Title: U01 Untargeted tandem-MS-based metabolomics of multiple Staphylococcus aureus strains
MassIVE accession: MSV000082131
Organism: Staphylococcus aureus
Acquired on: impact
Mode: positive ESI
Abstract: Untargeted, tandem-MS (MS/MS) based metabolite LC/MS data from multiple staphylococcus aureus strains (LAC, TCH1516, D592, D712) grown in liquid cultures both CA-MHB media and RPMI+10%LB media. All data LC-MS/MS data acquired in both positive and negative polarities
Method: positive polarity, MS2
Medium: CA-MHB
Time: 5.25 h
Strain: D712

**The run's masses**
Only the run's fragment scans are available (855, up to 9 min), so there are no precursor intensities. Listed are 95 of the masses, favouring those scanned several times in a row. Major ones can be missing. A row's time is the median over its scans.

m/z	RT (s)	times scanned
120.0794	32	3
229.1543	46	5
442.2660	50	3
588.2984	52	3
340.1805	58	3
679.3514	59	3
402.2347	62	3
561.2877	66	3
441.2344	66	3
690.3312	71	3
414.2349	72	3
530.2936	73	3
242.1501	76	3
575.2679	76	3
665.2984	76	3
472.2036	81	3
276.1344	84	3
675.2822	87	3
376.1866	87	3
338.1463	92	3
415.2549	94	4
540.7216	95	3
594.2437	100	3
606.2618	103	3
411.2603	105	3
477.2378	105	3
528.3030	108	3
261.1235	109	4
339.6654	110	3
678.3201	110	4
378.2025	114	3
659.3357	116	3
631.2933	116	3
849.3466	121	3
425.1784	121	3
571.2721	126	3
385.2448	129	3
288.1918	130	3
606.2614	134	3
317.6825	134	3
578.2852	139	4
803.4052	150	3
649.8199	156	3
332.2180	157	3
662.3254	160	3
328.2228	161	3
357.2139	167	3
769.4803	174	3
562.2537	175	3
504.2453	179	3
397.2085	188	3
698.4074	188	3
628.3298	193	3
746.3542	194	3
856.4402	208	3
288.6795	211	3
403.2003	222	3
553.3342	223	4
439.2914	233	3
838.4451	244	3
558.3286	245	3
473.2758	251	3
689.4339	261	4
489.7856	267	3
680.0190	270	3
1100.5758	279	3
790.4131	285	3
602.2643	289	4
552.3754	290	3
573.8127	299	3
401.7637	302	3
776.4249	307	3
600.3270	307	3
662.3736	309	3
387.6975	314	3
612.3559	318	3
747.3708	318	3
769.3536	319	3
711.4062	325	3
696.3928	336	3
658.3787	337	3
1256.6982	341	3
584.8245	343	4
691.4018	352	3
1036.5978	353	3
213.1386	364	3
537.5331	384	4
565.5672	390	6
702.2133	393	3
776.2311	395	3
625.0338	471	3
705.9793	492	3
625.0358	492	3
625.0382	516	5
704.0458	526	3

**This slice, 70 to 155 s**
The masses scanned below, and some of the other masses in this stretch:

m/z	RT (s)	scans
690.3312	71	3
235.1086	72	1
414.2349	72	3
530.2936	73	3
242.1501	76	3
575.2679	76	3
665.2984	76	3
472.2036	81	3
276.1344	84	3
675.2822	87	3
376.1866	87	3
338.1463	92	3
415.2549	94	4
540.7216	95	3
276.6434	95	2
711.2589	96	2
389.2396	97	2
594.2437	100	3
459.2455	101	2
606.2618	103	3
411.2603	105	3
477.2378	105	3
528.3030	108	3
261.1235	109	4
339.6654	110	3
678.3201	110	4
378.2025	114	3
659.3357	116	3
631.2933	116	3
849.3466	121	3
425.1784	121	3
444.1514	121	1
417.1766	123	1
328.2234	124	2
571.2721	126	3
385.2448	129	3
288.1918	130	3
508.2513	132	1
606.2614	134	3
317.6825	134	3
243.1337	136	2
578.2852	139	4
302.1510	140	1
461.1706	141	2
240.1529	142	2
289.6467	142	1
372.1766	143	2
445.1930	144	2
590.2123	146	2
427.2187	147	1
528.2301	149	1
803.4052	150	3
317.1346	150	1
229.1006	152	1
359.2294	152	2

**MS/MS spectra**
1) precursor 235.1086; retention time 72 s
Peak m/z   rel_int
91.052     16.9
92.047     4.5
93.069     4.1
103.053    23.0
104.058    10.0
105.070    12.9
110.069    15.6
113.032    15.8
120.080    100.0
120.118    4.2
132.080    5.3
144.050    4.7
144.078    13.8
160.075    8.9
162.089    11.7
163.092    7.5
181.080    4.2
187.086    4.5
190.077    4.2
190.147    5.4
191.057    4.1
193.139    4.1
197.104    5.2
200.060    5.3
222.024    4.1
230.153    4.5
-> Likely formula C12H14N2O3 ([M+H]+, ion C12H15N2O3+). Estimated probability 0.84.
Peak formulas, by exact mass: 93.069 = C7H9+; 103.053 = C8H7+; 105.070 = C8H9+; 120.080 = C8H10N+; 132.080 = C9H10N+; 160.075 = C10H10NO+ (C2H5NO2 lost); 187.086 = C11H11N2O+ (CH4O2 lost)

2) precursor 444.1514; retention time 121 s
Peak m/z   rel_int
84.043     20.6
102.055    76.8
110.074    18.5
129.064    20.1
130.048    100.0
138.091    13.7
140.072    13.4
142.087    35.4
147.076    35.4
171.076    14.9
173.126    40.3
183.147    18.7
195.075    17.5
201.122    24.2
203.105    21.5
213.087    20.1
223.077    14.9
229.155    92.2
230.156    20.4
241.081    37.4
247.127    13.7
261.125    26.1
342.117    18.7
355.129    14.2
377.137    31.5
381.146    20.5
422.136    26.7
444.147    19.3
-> Fragments with one fitting formula: 142.087 C7H12NO2+, 102.055 C4H8NO2+.

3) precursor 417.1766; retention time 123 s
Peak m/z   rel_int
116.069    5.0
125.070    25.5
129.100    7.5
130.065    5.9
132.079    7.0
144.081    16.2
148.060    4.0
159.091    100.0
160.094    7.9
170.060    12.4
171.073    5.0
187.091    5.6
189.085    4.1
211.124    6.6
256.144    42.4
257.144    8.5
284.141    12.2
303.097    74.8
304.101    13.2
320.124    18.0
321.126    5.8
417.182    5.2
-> Likely O=C(O)CC(NC(=O)C(Cc1c[nH]c2ccccc12)NC(=O)C1CCCN1)C(=O)O or a close isomer (C20H24N4O6, [M+H]+). Estimated probability 0.75.
Peak formulas, by exact mass: 125.070 = C6H9N2O+; 130.065 = C9H8N+; 132.079 = C9H10N+; 144.081 = C10H10N+; 148.060 = C5H10NO4+; 159.091 = C10H11N2+; 170.060 = C11H8NO+; 189.085 = C7H13N2O4+; 256.144 = C15H18N3O+; 303.097 = C15H15N2O5+; 320.124 = C15H18N3O5+ (C5H7NO lost)

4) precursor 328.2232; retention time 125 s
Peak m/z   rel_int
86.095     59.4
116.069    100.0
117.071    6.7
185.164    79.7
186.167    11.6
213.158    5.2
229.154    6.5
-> Likely formula C16H29N3O4 ([M+H]+, ion C16H30N3O4+). Estimated probability 0.98.
Possible structures for C16H29N3O4 [M+H]+ (probability): Ile-Val-Pro, CCC(C)C(N)C(=O)NC(C(=O)N1CCCC1C(=O)O)C(C)C 0.10; Val-Ile-Pro, CCC(C)C(NC(=O)C(N)C(C)C)C(=O)N1CCCC1C(=O)O 0.08; Leu-Val-Pro, CC(C)CC(N)C(=O)NC(C(=O)N1CCCC1C(=O)O)C(C)C 0.06; Val-Leu-Pro, CC(C)CC(NC(=O)C(N)C(C)C)C(=O)N1CCCC1C(=O)O 0.04; none of these 0.72
Peak formulas, by exact mass: 86.095 = C5H12N+; 116.069 = C5H10NO2+; 185.164 = C10H21N2O+; 213.158 = C11H21N2O2+; 229.154 = C11H21N2O3+ (C5H9NO lost)

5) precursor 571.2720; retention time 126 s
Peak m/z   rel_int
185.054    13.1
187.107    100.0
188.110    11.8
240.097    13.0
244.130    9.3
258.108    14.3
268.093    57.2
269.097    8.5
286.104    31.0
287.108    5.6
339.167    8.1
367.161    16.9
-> Likely formula C24H38N6O10 ([M+H]+, ion C24H39N6O10+). Estimated probability 0.82.
Peak formulas, by exact mass: 185.054 = C7H9N2O4+; 187.107 = C8H15N2O3+; 240.097 = C10H14N3O4+; 268.093 = C11H14N3O5+; 339.167 = C15H23N4O5+

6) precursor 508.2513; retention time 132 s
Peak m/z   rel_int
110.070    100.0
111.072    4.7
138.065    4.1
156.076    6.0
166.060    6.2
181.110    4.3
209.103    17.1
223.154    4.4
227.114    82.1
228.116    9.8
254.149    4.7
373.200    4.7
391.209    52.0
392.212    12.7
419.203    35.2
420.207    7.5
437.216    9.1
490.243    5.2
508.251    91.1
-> Likely formula C22H33N7O7 ([M+H]+, ion C22H34N7O7+). Estimated probability 0.88.
Possible structures for C22H33N7O7 [M+H]+ (probability): CC(C)CC(NC(=O)CNC(=O)C1CCC(=O)N1)C(=O)NC(Cc1cnc[nH]1)C(=O)NC(C)C(=O)O (in silico) 0.12; CCC(C)C(NC(=O)CNC(=O)C1CCC(=O)N1)C(=O)NC(Cc1cnc[nH]1)C(=O)NC(C)C(=O)O (in silico) 0.07; none of these 0.81
Peak formulas, by exact mass: 110.070 = C5H8N3+; 138.065 = C6H8N3O+; 156.076 = C6H10N3O2+; 166.060 = C7H8N3O2+; 254.149 = C12H20N3O3+; 419.203 = C19H27N6O5+ (C3H7NO2 lost); 490.243 = C22H32N7O6+ (H2O lost); 508.251 = precursor

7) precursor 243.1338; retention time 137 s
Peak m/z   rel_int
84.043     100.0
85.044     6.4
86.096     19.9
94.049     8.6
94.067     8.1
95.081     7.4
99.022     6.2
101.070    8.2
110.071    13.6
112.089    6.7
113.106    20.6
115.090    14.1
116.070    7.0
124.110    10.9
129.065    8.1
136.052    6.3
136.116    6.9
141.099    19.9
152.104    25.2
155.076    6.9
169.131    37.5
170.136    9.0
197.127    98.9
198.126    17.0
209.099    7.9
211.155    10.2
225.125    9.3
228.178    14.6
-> Likely formula C11H18N2O4 ([M+H]+, ion C11H19N2O4+). Estimated probability 0.81.
Possible structures for C11H18N2O4 [M+H]+ (probability): Pyroglutamylleucine, CC(C)CC(NC(=O)C1CCC(=O)N1)C(=O)O 0.19; none of these 0.81
Peak formulas, by exact mass: 84.043 = C4H6NO+; 86.096 = C5H12N+; 94.049 = C2H8NO3+; 101.070 = C4H9N2O+; 113.106 = C6H13N2+; 116.070 = C5H10NO2+; 124.110 = C8H14N+; 129.065 = C5H9N2O2+; 197.127 = C10H17N2O2+ (CH2O2 lost)

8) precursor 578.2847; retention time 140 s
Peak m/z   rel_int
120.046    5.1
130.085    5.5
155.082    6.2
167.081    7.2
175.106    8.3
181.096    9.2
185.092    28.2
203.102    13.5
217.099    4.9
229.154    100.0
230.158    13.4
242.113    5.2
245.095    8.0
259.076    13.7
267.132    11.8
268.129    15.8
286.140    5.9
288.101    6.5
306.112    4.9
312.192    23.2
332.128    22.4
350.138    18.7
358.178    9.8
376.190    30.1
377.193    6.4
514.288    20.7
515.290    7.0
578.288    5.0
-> Likely formula C24H43N5O9S ([M+H]+, ion C24H44N5O9S+). Estimated probability 0.87.
Peak formulas, by exact mass: 130.085 = C6H12NO2+; 155.082 = C7H11N2O2+; 167.081 = C8H11N2O2+; 175.106 = C7H15N2O3+; 181.096 = C9H13N2O2+; 185.092 = C8H13N2O3+; 203.102 = C8H15N2O4+; 229.154 = C11H21N2O3+; 242.113 = C10H16N3O4+; 267.132 = C13H19N2O4+; 332.128 = C13H22N3O5S+; 350.138 = C13H24N3O6S+; 578.288 = precursor

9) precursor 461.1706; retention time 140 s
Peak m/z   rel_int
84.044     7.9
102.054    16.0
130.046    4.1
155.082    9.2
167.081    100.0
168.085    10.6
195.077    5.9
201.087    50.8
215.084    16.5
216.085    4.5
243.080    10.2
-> Ion formula probably C18H29N4O8S+. Estimated probability 0.85.
Peak formulas, by exact mass: 84.044 = C4H6NO+; 102.054 = C4H8NO2+; 155.082 = C7H11N2O2+; 167.081 = C8H11N2O2+; 195.077 = C9H11N2O3+; 201.087 = C8H13N2O4+

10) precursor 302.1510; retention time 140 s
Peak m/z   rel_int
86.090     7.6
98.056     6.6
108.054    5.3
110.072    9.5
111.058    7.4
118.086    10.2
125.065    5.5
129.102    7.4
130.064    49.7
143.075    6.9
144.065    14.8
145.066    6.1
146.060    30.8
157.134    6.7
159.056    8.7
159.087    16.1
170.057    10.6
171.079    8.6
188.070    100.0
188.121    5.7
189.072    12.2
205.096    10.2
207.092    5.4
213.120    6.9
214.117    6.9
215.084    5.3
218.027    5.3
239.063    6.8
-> Ion formula probably C16H20N3O3+. A better scan would help confirm this. Estimated probability 0.77.
Possible structures for C16H19N3O3 [M+H]+ (probability): prolyltryptophan, O=C(O)C(Cc1c[nH]c2ccccc12)NC(=O)C1CCCN1 0.11; none of these 0.89
Peak formulas, by exact mass: 108.054 = C5H6N3+; 118.086 = C5H12NO2+; 129.102 = C6H13N2O+; 130.064 = C9H8N+; 144.065 = C6H10NO3+; 146.060 = C9H8NO+; 171.079 = C12H11O+; 188.070 = C11H10NO2+; 205.096 = C11H13N2O2+ (C5H7NO lost); 207.092 = C14H11N2+; 214.117 = C9H16N3O3+ (C7H4 lost)

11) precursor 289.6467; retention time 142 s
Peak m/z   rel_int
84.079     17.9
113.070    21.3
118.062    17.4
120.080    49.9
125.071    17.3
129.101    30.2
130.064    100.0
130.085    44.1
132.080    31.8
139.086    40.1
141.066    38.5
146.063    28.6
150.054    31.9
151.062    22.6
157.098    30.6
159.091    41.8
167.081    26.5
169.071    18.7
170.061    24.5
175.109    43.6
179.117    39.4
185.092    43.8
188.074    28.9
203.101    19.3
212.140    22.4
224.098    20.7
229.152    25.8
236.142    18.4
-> Fragments with one fitting formula: 84.079 C5H10N+.

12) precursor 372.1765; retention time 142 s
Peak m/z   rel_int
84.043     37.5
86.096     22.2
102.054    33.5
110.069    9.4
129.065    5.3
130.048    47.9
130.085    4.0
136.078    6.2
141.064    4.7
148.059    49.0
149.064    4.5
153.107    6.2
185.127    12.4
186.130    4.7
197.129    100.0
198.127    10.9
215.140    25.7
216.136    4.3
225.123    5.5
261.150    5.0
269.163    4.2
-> Likely formula C16H25N3O7 ([M+H]+, ion C16H26N3O7+). Estimated probability 0.88.
Possible structures (probability): CC(C)CC(NC(=O)C1CCC(=O)N1)C(=O)NC(CCC(=O)O)C(=O)O as [M+H]+ (in silico) 0.15; Glu-Leu-Glu, CC(C)CC(NC(=O)C(N)CCC(=O)O)C(=O)NC(CCC(=O)O)C(=O)O as [M+H-H2O]+ 0.10; none of these 0.75
Peak formulas, by exact mass: 84.043 = C4H6NO+; 86.096 = C5H12N+; 102.054 = C4H8NO2+; 129.065 = C5H9N2O2+; 130.048 = C5H8NO3+; 130.085 = C6H12NO2+; 148.059 = C5H10NO4+; 185.127 = C9H17N2O2+; 197.129 = C10H17N2O2+; 198.127 = C14H16N+; 216.136 = C14H18NO+; 225.123 = C11H17N2O3+

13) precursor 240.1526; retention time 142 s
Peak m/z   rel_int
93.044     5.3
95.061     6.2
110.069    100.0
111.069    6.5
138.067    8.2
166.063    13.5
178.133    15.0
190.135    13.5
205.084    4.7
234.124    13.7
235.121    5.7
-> Fragments with one fitting formula: 95.061 C5H7N2+. Formula candidates: C12H22N3S+ 0.14.

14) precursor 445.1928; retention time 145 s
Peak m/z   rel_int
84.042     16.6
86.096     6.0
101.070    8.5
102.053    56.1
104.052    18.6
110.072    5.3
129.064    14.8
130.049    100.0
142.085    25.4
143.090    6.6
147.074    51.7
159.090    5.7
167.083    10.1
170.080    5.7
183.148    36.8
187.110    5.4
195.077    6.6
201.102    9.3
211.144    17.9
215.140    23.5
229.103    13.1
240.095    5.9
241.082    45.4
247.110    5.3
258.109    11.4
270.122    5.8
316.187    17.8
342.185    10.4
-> Fragments with one fitting formula: 147.074 C5H11N2O3+, 130.049 C5H8NO3+, 102.053 C4H8NO2+, 101.070 C4H9N2O+, 86.096 C5H12N+. Formula candidates: C18H29N4O9+ 0.08.

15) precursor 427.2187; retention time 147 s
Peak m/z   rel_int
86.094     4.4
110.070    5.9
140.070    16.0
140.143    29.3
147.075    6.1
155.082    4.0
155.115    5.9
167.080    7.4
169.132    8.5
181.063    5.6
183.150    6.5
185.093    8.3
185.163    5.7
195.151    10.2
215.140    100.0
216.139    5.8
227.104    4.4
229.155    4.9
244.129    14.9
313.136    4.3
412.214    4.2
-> Fragments with one fitting formula: 147.075 C5H11N2O3+, 140.143 C9H18N+.

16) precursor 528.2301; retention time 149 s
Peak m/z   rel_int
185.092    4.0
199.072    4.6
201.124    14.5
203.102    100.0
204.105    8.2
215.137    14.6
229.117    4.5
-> Ion formula probably C22H34N5O10+. Estimated probability 0.73.
Peak formulas, by exact mass: 185.092 = C8H13N2O3+; 203.102 = C8H15N2O4+; 215.137 = C10H19N2O3+; 229.117 = C10H17N2O4+

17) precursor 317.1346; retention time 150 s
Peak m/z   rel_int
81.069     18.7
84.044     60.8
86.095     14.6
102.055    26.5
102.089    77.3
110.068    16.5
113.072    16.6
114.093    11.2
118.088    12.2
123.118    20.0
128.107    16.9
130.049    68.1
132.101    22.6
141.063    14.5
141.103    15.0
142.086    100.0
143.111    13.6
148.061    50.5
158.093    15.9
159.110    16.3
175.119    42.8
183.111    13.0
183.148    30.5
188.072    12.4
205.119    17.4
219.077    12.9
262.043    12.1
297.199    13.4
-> Likely formula C13H20N2O7 ([M+H]+, ion C13H21N2O7+). A better scan would help confirm this. Estimated probability 0.90.
Peak formulas, by exact mass: 81.069 = C6H9+; 84.044 = C4H6NO+; 86.095 = C5H12N+; 102.055 = C4H8NO2+; 113.072 = C5H9N2O+; 128.107 = C7H14NO+; 130.049 = C5H8NO3+; 132.101 = C6H14NO2+; 141.103 = C7H13N2O+; 142.086 = C7H12NO2+; 148.061 = C5H10NO4+; 183.111 = C9H15N2O2+; 183.148 = C10H19N2O+; 205.119 = C8H17N2O4+; 219.077 = C11H11N2O3+

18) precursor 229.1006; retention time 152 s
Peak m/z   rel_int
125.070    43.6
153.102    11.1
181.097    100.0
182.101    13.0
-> Tentatively cyclo(methionylpropyl), CSCCC1NC(=O)C2CCCN2C1=O or a related isomer (C10H16N2O2S, [M+H]+). Estimated probability 0.60.
Peak formulas, by exact mass: 125.070 = C6H9N2O+; 153.102 = C8H13N2O+ (C2H4OS lost); 181.097 = C9H13N2O2+ (CH4S lost)

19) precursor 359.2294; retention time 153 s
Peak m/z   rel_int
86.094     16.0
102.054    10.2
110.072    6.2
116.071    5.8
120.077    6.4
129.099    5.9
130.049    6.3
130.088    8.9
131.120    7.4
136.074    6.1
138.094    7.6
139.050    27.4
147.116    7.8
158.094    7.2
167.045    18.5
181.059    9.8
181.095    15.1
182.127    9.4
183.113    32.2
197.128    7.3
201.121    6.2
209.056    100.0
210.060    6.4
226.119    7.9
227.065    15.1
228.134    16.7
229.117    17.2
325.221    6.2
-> Likely formula C16H30N4O5 ([M+H]+, ion C16H31N4O5+). A better scan would help confirm this. Estimated probability 0.93.
Possible structures for C16H30N4O5 [M+H]+ (probability): Ile-Gln-Val, CCC(C)C(N)C(=O)NC(CCC(N)=O)C(=O)NC(C(=O)O)C(C)C 0.17; Leu-Gln-Val, CC(C)CC(N)C(=O)NC(CCC(N)=O)C(=O)NC(C(=O)O)C(C)C 0.08; none of these 0.75
Peak formulas, by exact mass: 102.054 = C4H8NO2+; 110.072 = C5H8N3+; 116.071 = C5H10NO2+; 120.077 = C3H10N3O2+; 130.049 = C5H8NO3+; 136.074 = C8H10NO+; 139.050 = C6H7N2O2+; 147.116 = C11H15+; 167.045 = C7H7N2O3+; 181.059 = C8H9N2O3+; 181.095 = C9H13N2O2+; 182.127 = C9H16N3O+; 183.113 = C9H15N2O2+; 197.128 = C10H17N2O2+; 201.121 = C9H17N2O3+; 228.134 = C10H18N3O3+; 229.117 = C10H17N2O4+

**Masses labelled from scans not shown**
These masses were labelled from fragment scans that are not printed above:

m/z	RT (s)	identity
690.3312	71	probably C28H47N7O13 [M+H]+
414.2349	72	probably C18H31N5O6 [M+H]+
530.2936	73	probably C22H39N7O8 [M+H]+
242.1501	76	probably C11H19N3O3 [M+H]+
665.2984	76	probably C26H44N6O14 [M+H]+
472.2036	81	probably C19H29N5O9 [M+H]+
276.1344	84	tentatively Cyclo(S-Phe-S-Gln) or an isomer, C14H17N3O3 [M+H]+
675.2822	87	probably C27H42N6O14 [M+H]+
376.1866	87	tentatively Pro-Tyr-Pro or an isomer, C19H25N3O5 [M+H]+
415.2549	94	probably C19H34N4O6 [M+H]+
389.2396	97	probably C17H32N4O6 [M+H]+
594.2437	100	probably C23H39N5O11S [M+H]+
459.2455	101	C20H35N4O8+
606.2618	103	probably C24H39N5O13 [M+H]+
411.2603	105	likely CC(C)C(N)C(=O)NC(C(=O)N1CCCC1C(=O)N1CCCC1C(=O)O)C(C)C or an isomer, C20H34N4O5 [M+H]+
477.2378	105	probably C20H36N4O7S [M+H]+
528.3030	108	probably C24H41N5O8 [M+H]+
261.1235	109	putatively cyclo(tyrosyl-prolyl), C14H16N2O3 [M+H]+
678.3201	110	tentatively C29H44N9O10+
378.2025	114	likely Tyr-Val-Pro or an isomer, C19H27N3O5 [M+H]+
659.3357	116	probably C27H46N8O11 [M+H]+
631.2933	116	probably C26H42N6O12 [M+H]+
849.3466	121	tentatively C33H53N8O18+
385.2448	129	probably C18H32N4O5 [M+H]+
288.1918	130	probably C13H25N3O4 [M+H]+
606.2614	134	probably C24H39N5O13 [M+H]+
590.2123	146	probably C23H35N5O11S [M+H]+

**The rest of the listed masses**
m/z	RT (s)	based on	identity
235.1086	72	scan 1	probably C12H14N2O3 [M+H]+
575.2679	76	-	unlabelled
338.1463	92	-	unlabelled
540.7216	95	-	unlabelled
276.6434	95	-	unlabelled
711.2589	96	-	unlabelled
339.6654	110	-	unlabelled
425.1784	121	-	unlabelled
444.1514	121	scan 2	unlabelled
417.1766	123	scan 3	likely O=C(O)CC(NC(=O)C(Cc1c[nH]c2ccccc12)NC(=O)C1CCCN1)C(=O)O or an isomer, C20H24N4O6 [M+H]+
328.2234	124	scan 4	probably C16H29N3O4 [M+H]+
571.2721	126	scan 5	probably C24H38N6O10 [M+H]+
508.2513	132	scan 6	probably C22H33N7O7 [M+H]+
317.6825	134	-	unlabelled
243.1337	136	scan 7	probably C11H18N2O4 [M+H]+
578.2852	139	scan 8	probably C24H43N5O9S [M+H]+
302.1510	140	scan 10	tentatively C16H20N3O3+
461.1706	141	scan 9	tentatively C18H29N4O8S+
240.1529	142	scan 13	unlabelled
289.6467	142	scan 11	unlabelled
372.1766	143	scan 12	probably C16H25N3O7 [M+H]+
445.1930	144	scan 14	unlabelled
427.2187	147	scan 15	unlabelled
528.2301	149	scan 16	tentatively C22H34N5O10+
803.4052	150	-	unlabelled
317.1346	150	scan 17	probably C13H20N2O7 [M+H]+
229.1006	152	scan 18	tentatively cyclo(methionylpropyl) or an isomer, C10H16N2O2S [M+H]+
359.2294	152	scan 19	probably C16H30N4O5 [M+H]+